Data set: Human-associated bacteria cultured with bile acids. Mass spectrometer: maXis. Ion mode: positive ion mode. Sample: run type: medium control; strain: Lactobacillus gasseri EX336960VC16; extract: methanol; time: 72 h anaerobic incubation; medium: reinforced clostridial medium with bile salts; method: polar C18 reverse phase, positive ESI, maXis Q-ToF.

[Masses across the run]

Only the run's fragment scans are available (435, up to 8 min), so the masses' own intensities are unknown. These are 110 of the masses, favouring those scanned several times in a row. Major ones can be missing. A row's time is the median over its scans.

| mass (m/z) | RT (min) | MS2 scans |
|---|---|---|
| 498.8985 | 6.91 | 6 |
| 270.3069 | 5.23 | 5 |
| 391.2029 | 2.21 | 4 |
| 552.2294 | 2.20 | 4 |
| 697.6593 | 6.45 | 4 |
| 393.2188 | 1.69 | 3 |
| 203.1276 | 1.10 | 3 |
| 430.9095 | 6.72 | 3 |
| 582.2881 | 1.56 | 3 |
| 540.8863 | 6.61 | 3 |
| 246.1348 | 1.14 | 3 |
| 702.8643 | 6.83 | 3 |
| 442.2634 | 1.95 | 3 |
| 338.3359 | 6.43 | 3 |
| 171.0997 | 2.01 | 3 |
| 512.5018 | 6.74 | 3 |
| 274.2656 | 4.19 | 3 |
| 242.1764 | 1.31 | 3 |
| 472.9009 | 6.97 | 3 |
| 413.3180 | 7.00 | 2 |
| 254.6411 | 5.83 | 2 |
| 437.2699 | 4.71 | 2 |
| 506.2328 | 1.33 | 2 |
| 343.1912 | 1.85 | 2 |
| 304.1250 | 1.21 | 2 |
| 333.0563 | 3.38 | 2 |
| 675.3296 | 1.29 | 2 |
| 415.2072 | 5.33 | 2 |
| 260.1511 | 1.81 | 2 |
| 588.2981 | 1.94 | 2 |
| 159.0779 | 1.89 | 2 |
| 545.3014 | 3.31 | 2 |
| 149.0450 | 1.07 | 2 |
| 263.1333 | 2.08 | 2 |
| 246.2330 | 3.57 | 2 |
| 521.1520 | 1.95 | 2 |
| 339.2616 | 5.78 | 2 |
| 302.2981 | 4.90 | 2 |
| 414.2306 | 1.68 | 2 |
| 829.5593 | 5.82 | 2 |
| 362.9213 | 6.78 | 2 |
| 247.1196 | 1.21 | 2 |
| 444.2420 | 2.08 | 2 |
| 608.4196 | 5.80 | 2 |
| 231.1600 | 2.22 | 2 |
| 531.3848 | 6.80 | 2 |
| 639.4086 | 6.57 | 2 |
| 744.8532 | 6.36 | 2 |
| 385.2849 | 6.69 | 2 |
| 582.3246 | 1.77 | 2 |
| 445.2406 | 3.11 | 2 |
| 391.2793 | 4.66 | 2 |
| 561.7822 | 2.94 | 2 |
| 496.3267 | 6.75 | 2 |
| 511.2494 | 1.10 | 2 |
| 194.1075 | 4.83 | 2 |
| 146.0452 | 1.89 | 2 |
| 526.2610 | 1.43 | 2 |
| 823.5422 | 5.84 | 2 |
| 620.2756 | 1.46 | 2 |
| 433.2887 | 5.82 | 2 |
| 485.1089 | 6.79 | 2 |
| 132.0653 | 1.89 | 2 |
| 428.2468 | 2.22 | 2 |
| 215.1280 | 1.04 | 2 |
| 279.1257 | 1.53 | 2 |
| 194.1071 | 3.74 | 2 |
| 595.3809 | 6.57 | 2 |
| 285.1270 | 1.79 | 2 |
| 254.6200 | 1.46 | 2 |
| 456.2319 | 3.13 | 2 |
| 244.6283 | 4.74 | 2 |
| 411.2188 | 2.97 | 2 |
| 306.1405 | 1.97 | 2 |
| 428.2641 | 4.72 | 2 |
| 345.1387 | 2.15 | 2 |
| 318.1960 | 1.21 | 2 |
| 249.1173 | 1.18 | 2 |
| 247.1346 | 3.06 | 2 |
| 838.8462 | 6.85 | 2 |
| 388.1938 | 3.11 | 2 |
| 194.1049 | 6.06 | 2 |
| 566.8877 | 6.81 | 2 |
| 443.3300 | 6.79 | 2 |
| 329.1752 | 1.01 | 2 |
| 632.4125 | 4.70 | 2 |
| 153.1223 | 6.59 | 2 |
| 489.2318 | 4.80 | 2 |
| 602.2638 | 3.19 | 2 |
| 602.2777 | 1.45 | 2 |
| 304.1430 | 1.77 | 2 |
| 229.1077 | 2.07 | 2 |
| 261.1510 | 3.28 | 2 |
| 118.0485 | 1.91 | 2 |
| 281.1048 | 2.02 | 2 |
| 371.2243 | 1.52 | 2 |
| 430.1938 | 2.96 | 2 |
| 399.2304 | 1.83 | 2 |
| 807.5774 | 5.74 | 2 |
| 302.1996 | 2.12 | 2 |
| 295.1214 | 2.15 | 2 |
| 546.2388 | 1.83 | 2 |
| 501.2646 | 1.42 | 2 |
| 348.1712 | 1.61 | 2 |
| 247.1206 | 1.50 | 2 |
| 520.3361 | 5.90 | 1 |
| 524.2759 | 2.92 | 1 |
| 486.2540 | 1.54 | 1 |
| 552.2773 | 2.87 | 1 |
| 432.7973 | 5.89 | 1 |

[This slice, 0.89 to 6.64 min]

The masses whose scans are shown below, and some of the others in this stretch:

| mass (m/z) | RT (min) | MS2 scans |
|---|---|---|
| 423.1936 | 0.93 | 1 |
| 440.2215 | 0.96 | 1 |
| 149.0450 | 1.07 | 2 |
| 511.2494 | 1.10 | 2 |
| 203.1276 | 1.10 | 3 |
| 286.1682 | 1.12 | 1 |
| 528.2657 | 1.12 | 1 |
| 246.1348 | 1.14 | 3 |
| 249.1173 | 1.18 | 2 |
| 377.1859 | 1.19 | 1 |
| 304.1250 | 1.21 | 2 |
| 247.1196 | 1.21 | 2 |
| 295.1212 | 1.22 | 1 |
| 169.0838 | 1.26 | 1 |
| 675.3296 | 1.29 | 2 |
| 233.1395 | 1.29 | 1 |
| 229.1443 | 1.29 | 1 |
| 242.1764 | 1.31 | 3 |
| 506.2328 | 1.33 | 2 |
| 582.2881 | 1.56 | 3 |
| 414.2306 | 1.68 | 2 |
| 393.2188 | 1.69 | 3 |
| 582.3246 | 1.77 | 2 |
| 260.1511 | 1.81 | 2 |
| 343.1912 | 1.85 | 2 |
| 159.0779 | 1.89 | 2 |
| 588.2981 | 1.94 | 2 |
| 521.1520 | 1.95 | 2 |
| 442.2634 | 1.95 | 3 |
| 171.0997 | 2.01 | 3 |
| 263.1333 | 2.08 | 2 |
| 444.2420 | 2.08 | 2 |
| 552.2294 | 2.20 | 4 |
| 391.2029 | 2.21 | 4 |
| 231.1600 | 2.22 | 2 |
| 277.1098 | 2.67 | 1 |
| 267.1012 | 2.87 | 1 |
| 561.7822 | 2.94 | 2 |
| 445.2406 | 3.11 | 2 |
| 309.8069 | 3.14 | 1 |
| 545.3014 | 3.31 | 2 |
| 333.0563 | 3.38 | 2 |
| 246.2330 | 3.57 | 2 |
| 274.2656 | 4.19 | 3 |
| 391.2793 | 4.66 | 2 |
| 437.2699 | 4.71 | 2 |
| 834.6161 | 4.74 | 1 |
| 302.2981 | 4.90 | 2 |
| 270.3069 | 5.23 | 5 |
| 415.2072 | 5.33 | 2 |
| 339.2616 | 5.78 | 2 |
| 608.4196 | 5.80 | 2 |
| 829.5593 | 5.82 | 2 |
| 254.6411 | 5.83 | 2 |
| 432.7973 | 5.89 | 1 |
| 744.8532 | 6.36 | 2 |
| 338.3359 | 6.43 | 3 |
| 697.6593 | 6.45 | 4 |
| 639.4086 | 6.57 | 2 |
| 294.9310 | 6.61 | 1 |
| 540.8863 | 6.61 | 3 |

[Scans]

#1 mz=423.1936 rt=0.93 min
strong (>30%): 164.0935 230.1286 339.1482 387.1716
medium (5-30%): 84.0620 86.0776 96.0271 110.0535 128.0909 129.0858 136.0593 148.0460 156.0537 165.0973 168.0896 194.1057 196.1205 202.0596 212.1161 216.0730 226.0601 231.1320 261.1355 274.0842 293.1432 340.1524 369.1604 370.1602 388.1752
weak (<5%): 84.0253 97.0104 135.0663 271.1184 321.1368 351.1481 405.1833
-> Precursor loses 2 H2O to 387.1716, 3 H2O to 369.1604.

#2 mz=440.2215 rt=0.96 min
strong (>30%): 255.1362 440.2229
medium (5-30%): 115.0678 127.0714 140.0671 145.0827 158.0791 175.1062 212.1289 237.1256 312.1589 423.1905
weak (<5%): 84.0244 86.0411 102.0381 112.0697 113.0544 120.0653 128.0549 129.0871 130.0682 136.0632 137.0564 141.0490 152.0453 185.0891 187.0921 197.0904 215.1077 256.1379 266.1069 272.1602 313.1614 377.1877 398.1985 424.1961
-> Fragments with one fitting formula: 152.0453 C6H6N3O2+, 120.0653 C4H10NO3+.

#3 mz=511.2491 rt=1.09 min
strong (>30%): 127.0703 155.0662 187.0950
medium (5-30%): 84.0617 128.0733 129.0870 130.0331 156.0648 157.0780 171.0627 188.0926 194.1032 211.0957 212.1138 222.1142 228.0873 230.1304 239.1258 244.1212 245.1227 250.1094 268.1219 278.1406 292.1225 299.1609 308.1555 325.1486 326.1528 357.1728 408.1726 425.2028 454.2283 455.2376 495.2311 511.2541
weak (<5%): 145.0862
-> Tentative composition C22H35N6O8+. This scan alone may not settle the call. (p = 0.64).
Ranked candidates for C22H34N6O8 [M+H]+: CC(NC(=O)C1CCCN1C(=O)CNC(=O)C1CC(O)CN1C(=O)C1CCCN1C(=O)CN)C(=O)O: 0.19; none of these: 0.81
Assigned peaks: 145.0862 = C7H13O3+; 155.0662 = C3H11N2O5+; 156.0648 = C7H10NO3+; 211.0957 = C11H15O4+; 230.1304 = C15H18O2+•; 239.1258 = C9H15N6O2+; 244.1212 = C14H16N2O2+•; 250.1094 = C14H12N5+; 268.1219 = C16H16N2O2+•; 278.1406 = C16H16N5+; 308.1555 = C10H22N5O6+; 357.1728 = C10H25N6O8+ (loss of C12H10); 425.2028 = C19H29N4O7+ (loss of C3H6N2O); 454.2283 = C20H32N5O7+ (loss of C2H3NO); 511.2541 = precursor

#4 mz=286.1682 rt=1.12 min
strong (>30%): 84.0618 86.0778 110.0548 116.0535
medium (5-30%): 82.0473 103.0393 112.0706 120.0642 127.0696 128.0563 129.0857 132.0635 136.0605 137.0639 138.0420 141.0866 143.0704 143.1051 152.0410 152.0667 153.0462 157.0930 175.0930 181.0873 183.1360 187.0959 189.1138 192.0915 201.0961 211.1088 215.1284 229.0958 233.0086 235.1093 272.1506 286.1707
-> No annotation.

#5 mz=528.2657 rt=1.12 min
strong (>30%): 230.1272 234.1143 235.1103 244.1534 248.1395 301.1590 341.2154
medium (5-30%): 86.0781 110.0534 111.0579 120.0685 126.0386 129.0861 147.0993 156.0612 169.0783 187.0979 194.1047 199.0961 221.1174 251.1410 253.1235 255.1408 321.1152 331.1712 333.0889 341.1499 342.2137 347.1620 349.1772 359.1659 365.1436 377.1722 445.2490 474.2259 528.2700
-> Ion C23H38N5O9+, likely [M+H]+ of C23H37N5O9; structure open. This scan alone may not settle the call. (p = 0.73).
Ranked candidates for C23H37N5O9 [M+H]+: CC(C)CC(NCC(=O)C(O)C(O)C(O)CO)C(=O)NC(Cc1cnc[nH]1)C(=O)N1CCCC1C(=O)O (in silico): 0.12; none of these: 0.88
Assigned peaks: 120.0685 = C7H8N2+•; 187.0979 = C10H11N4+; 199.0961 = C10H15O4+; 221.1174 = C13H17O3+; 234.1143 = C16H14N2+•; 235.1103 = C15H13N3+•; 244.1534 = C12H22NO4+; 248.1395 = C13H18N3O2+; 251.1410 = C16H17N3+•; 253.1235 = C17H17O2+; 321.1152 = C11H19N3O8+•; 331.1712 = C11H27N2O9+ (loss of C12H11N3); 349.1772 = C18H25N2O5+ (loss of C5H13N3O4); 377.1722 = C19H25N2O6+ (loss of C4H13N3O3); 528.2700 = precursor

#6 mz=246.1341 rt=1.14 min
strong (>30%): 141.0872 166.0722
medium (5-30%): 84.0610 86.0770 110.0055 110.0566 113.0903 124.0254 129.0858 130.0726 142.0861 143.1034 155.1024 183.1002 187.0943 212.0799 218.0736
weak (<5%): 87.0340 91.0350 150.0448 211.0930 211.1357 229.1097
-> Tentative composition C11H20NO5+. This scan alone may not settle the call. Much of the strong signal is not assigned to this ion.

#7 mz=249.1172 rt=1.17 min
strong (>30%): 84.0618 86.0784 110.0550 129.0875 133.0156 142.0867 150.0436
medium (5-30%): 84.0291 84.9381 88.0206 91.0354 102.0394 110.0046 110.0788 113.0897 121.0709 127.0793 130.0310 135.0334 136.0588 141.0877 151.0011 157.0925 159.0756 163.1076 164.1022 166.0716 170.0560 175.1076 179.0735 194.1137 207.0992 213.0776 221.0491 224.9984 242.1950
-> Fragments with one fitting formula: 159.0756 C6H11N2O3+.

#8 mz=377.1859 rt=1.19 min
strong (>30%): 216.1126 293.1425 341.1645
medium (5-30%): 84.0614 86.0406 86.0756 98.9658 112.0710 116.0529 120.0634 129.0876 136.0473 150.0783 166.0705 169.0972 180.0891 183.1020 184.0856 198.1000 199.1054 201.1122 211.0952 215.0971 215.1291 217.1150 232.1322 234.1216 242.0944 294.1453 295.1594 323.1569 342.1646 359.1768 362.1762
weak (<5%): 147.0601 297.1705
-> Candidate ion formulas, none certain: C15H29N4O5S+ 0.20. Precursor loses 2 H2O to 341.1645.

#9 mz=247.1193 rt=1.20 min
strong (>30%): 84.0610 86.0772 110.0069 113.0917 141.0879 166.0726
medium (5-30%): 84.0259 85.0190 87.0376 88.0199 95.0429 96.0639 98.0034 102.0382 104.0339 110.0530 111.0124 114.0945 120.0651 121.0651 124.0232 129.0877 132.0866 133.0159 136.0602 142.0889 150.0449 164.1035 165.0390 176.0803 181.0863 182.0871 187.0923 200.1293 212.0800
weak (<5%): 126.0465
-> Unassigned.

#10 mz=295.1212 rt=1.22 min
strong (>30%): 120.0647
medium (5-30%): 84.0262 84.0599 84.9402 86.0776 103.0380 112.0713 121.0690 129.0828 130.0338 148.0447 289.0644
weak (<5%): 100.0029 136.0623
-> Fragments with one fitting formula: 103.0380 C4H7O3+.

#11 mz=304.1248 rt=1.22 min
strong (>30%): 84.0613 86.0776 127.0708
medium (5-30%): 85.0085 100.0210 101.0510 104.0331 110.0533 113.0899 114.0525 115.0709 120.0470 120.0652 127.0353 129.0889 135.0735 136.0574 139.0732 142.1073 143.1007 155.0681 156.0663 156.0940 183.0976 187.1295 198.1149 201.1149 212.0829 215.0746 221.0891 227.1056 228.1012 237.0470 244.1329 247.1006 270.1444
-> Fragments with one fitting formula: 120.0652 C4H10NO3+.

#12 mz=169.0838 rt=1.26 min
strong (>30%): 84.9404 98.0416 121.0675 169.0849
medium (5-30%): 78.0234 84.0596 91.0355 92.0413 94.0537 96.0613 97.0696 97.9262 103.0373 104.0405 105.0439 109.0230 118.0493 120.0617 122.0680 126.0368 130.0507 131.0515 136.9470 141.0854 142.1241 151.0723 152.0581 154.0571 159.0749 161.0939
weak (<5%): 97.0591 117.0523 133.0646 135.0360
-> Unassigned.

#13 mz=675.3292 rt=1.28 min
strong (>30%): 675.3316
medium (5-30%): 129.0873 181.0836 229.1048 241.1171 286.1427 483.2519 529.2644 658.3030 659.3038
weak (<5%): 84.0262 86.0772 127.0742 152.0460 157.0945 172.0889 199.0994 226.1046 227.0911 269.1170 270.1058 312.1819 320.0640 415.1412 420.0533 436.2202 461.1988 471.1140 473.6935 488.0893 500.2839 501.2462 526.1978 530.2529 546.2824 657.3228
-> Ion C27H47N8O12+, likely [M+H]+ of C27H46N8O12; structure open. This scan alone may not settle the call. (p = 0.78).
Ranked candidates for C27H46N8O12 [M+H]+: CC(C)CC(NC(=O)C(CCC(=O)O)NC(=O)C(N)CCCN=C(N)N)C(=O)NC(CCC(=O)O)C(=O)NC(CCC(=O)O)C(=O)O: 0.12; CCC(C)C(NC(=O)C(CCC(=O)O)NC(=O)C(N)CCCNC(=N)N)C(=O)NC(CCC(=O)O)C(=O)NC(CCC(=O)O)C(=O)O (in silico): 0.03; none of these: 0.85
Assigned peaks: 152.0460 = C6H6N3O2+; 172.0889 = C12H12O+•; 181.0836 = C6H9N6O+; 199.0994 = C13H13NO+•; 227.0911 = C11H15O5+; 229.1048 = C7H13N6O3+; 269.1170 = C17H17O3+; 415.1412 = C11H23N6O11+; 461.1988 = C17H29N6O9+; 471.1140 = C18H21N3O12+•; 526.1978 = C16H30N8O12+•; 657.3228 = C27H45N8O11+ (loss of H2O); 658.3030 = C27H44N7O12+ (loss of NH3); 675.3316 = precursor

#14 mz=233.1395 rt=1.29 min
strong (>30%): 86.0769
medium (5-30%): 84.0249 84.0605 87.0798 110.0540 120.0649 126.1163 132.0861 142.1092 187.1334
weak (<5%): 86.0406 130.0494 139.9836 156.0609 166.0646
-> Tentative composition C12H17N4O+. Another ion of the same compound would help confirm this. Much of the strong signal is not assigned to this ion.

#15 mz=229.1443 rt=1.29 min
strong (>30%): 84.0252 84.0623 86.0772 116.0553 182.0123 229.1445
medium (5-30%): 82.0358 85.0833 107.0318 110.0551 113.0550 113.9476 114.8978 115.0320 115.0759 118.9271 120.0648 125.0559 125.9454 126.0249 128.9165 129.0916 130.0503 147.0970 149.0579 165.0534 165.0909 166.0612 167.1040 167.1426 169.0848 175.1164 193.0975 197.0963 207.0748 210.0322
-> Fragments with one fitting formula: 129.0916 C7H13O2+, 115.0759 C6H11O2+.

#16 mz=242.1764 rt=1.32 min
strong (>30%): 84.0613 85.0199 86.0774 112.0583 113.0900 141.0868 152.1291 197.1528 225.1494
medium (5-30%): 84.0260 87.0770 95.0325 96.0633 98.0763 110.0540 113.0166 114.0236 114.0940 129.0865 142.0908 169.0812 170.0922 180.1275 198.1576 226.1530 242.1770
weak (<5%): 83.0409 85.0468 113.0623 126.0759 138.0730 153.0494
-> Tentative composition C13H24NO3+. Much of the strong signal is not assigned to this ion.

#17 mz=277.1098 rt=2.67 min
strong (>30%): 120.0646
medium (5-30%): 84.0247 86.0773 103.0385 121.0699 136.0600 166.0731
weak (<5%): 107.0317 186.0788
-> Fragments with one fitting formula: 120.0646 C4H10NO3+, 103.0385 C4H7O3+.

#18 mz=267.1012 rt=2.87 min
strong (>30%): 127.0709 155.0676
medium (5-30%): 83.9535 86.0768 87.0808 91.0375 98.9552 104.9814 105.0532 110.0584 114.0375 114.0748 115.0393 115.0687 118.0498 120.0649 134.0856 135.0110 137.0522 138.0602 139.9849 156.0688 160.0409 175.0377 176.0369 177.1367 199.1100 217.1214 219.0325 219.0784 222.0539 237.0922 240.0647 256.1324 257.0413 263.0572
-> Precursor loses C3H9NO2 to 176.0369. Fragments with one fitting formula: 120.0649 C4H10NO3+, 118.0498 C4H8NO3+, 115.0393 C5H7O3+.

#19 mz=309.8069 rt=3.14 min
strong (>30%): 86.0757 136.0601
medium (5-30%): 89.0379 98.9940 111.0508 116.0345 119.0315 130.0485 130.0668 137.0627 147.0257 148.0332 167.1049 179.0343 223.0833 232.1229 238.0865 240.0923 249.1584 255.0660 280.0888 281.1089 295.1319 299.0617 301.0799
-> Fragments with one fitting formula: 89.0379 C7H5+.

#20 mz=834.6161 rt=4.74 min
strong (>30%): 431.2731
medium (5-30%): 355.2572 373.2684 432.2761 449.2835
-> Tentative composition C48H84NO10+. (p = 0.61).
Assigned peaks: 431.2731 = C33H35+; 449.2835 = C33H37O+

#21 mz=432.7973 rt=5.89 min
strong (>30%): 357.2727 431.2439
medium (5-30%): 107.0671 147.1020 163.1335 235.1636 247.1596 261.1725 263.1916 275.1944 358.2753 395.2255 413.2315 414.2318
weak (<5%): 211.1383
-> Fragments with one fitting formula: 163.1335 C8H19O3+, 147.1020 C7H15O3+.

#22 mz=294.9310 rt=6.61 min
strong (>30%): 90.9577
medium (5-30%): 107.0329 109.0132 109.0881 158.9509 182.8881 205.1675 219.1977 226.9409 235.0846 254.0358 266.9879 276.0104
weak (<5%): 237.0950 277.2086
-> Likely inorganic or metal-containing ion. (p = 0.80)

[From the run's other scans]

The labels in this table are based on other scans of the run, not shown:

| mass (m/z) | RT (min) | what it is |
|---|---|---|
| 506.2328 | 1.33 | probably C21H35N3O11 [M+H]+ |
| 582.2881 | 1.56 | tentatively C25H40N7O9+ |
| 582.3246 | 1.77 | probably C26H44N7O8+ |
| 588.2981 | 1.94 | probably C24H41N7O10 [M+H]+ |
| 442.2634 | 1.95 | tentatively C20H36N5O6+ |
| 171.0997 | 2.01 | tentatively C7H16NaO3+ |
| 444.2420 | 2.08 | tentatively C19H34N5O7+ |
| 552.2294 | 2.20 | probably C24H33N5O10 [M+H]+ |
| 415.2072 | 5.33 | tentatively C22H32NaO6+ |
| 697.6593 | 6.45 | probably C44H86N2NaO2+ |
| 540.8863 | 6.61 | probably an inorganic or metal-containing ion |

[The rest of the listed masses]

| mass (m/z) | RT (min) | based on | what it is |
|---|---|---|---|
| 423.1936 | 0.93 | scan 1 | unassigned |
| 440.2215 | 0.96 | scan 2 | unassigned |
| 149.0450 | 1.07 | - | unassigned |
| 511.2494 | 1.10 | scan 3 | tentatively C22H35N6O8+ |
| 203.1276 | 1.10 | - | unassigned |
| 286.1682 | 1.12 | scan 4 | unassigned |
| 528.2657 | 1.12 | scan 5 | probably C23H37N5O9 [M+H]+ |
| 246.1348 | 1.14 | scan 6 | tentatively C11H20NO5+ (the spectrum may be mixed) |
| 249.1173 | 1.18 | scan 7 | unassigned |
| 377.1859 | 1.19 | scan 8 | unassigned |
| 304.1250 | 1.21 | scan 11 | unassigned |
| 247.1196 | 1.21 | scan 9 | unassigned |
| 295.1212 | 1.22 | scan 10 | unassigned |
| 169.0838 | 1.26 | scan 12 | unassigned |
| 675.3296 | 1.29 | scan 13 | probably C27H46N8O12 [M+H]+ |
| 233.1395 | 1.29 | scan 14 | tentatively C12H17N4O+ (the spectrum may be mixed) |
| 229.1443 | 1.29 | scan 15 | unassigned |
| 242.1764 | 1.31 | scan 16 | tentatively C13H24NO3+ (the spectrum may be mixed) |
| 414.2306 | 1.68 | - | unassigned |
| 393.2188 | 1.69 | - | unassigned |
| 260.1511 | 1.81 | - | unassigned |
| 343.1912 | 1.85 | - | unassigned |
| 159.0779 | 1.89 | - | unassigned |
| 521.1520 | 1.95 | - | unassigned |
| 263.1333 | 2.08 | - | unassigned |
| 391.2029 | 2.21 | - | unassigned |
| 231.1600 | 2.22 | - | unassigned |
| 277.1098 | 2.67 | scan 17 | unassigned |
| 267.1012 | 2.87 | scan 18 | unassigned |
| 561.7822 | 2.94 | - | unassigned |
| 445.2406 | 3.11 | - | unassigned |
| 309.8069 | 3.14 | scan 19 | unassigned |
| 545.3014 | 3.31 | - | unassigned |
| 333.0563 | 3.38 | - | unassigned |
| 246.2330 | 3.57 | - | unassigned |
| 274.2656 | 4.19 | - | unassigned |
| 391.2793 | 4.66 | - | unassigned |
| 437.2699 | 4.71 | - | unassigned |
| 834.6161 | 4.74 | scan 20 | tentatively C48H84NO10+ |
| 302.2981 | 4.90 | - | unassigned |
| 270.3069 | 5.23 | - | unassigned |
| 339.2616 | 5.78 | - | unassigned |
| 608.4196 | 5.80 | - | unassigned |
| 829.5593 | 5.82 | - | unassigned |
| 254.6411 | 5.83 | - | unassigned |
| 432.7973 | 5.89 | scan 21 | unassigned |
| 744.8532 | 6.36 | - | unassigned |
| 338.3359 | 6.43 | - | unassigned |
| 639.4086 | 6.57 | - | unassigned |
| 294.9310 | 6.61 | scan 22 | probably an inorganic or metal-containing ion |